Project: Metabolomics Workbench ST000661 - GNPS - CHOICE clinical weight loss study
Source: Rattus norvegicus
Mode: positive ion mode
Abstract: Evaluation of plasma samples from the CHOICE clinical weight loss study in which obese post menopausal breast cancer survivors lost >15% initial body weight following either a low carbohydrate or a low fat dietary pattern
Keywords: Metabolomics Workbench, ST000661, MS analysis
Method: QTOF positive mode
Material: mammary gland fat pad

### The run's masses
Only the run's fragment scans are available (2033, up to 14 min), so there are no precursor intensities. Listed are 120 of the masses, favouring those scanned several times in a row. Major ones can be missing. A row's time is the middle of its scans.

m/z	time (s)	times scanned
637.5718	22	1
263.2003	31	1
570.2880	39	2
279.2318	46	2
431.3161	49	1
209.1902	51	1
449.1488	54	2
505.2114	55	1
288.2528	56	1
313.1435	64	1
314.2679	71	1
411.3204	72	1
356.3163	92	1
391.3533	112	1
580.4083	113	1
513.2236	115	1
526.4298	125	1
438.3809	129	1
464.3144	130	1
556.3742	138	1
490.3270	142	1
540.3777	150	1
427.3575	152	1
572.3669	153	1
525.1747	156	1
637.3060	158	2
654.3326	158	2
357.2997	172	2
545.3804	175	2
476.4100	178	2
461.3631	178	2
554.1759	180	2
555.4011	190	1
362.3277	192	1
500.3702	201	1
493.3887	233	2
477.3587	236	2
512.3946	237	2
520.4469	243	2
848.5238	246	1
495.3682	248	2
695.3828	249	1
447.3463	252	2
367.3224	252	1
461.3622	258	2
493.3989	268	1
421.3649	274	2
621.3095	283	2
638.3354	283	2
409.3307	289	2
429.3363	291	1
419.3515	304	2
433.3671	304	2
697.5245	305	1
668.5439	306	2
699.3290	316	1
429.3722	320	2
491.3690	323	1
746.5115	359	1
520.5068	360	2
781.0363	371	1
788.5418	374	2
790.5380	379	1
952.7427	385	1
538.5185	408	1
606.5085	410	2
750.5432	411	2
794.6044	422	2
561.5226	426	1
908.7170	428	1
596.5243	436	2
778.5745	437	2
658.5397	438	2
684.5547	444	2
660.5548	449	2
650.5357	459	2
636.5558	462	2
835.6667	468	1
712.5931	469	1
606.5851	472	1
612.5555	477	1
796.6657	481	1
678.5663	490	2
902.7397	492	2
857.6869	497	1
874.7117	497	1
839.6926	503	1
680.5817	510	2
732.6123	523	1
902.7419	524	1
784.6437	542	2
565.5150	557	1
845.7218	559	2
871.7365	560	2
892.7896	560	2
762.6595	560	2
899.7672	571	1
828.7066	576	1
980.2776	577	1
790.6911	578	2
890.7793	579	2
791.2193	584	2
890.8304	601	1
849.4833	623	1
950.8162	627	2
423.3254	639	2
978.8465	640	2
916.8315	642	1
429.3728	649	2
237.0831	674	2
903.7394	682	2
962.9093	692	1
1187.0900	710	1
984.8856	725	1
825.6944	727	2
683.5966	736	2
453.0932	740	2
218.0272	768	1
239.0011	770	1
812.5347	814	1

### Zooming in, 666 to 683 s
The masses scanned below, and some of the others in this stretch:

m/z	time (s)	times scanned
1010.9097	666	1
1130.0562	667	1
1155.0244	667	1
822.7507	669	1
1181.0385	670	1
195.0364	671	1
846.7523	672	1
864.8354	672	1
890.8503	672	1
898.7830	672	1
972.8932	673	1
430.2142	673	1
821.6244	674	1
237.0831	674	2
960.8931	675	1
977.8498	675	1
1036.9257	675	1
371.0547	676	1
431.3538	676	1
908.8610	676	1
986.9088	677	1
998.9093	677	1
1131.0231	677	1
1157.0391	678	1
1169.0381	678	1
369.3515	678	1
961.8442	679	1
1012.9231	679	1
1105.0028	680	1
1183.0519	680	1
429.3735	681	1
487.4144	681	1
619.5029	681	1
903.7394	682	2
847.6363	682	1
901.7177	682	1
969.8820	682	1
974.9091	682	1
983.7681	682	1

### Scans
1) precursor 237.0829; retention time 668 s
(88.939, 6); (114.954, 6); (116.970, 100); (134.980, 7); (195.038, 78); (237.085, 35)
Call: Likely inorganic or metal-containing ion.

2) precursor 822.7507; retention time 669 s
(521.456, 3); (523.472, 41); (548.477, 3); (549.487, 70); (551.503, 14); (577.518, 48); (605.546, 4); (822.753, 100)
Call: triacylglycerol; TG 48:1; C51H96O6; [M+NH4]+.

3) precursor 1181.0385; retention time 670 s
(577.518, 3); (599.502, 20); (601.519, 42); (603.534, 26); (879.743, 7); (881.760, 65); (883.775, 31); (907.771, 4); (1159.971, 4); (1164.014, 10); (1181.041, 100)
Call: Mass differences fit NH3 to 1164.014. Ion formula probably C75H138NO8+. Likely class: Glycerolipids.

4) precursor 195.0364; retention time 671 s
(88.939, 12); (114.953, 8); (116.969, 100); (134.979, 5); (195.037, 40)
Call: Likely inorganic or metal-containing ion.

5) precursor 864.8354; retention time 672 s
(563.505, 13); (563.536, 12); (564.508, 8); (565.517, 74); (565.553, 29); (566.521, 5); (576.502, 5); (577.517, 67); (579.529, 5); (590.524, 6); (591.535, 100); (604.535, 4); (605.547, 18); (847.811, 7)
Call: The ion is C55H110NO5+. This scan alone may not settle the call.

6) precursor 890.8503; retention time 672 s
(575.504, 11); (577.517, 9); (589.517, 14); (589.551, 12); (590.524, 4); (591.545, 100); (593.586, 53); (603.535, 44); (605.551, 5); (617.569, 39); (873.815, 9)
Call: The ion is C57H112NO5+. This scan alone may not settle the call.

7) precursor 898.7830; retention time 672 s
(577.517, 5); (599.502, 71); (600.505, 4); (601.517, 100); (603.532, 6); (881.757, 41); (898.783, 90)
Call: triacylglycerol; TG 54:5; C57H100O6; [M+NH4]+.

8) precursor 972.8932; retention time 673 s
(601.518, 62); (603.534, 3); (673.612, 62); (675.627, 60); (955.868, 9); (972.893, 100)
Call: Lipid: TG 59:3 (C62H114O6, [M+NH4]+). Sum composition; the individual chains are not resolved.

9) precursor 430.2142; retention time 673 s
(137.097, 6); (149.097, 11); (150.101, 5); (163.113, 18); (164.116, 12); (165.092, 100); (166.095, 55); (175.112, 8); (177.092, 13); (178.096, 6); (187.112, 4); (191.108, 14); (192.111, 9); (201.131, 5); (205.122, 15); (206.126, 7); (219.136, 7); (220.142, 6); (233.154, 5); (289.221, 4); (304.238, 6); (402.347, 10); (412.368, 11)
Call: Low-mass fragments fit 163.113 C11H15O+, 149.097 C10H13O+, 137.097 C9H13O+.

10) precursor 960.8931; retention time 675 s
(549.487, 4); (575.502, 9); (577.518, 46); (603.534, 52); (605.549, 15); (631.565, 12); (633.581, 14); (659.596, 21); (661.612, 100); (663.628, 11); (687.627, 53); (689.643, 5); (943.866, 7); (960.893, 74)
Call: Lipid: TG 58:2 (C61H114O6, [M+NH4]+). Only the total of carbons and double bonds is known.

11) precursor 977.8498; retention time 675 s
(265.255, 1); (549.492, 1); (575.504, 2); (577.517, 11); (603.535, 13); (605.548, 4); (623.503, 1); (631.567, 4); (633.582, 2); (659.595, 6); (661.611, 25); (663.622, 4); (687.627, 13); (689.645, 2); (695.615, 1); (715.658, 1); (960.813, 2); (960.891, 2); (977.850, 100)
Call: Comes out with scan 8, and together they fit one molecule, C62H114O6, as [M+NH4]+ there and [M+Na]+ here. That would make the ion C62H114NaO6+.

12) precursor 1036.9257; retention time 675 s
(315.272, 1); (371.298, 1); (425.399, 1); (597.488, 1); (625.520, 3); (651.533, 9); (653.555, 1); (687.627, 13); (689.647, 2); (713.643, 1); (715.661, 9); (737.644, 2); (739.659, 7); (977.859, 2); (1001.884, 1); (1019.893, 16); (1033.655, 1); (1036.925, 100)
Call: Mass differences fit C3H9N to 977.859. The ion is C67H122NO6+. Likely class: Glycerolipids.

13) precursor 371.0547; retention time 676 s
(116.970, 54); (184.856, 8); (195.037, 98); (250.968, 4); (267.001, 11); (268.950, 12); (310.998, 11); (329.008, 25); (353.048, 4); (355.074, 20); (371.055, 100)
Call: Likely metal adduct ion.

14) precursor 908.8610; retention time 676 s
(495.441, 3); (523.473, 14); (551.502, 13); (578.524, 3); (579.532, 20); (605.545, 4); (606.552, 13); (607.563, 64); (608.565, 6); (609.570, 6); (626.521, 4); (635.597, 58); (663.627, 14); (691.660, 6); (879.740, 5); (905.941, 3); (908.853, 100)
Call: triacylglycerol; TG 54:0; C57H110O6; [M+NH4]+. Only the total of carbons and double bonds is known.

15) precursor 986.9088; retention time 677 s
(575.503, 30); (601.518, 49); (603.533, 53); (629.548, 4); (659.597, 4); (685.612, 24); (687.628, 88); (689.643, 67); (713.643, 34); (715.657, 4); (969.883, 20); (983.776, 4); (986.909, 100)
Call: Lipid: TG 60:3 (C63H116O6, [M+NH4]+).

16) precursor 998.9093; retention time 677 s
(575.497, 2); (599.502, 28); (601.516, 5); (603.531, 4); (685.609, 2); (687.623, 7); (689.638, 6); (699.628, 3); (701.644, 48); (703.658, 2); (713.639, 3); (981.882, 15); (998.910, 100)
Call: [M+NH4]+ of TG 61:4, C64H116O6 (rule-based lipid annotation). Sum composition; the individual chains are not resolved.

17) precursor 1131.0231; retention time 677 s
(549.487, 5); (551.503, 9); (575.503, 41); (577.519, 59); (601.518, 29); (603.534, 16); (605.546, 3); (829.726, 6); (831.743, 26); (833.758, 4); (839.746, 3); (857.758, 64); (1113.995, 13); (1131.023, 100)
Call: Likely formula C71H132O8 ([M+NH4]+, ion C71H136NO8+).

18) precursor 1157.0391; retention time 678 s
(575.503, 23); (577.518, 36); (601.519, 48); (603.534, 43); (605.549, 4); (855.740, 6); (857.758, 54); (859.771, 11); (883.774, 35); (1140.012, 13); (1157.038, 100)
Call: Likely formula C73H134O8 ([M+NH4]+, ion C73H138NO8+).

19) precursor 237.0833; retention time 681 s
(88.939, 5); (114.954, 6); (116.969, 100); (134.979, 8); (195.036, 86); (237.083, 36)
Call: Likely inorganic or metal-containing ion.

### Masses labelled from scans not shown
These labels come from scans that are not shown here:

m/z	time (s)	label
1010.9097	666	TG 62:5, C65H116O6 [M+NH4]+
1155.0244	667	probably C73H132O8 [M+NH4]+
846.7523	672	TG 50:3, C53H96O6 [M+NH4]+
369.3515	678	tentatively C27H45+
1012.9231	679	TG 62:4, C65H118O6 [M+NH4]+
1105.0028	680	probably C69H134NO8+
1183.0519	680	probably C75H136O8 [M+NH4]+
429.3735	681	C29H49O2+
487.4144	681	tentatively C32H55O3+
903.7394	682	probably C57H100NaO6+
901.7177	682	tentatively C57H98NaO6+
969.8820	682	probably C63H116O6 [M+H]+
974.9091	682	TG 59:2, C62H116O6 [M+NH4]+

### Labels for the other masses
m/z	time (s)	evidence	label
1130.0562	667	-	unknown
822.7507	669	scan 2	TG 48:1, C51H96O6 [M+NH4]+
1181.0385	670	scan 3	tentatively C75H138NO8+
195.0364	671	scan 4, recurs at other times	probably an inorganic or metal-containing ion (perhaps background, or a peak's tail)
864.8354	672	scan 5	probably C55H110NO5+
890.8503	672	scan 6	probably C57H112NO5+
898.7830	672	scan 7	TG 54:5, C57H100O6 [M+NH4]+
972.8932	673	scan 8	TG 59:3, C62H114O6 [M+NH4]+
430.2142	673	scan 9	unknown
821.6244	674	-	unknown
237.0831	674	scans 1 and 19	probably an inorganic or metal-containing ion
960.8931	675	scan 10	TG 58:2, C61H114O6 [M+NH4]+
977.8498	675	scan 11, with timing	probably [M+Na]+ of the molecule that gives 972.8932 (TG 59:3)
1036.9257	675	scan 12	C67H122NO6+
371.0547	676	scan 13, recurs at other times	probably a metal adduct ion (perhaps background, or a peak's tail)
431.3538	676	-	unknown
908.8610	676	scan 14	TG 54:0, C57H110O6 [M+NH4]+
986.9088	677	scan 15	TG 60:3, C63H116O6 [M+NH4]+
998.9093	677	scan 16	TG 61:4, C64H116O6 [M+NH4]+
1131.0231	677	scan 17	probably C71H132O8 [M+NH4]+
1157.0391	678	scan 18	probably C73H134O8 [M+NH4]+
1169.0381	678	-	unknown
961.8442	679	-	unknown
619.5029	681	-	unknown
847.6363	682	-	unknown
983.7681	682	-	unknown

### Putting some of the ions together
- At 673 s, 2 masses probably come from one molecule, TG 59:3 (C62H114O6): 972.8932 [M+NH4]+ and 977.8498 [M+Na]+.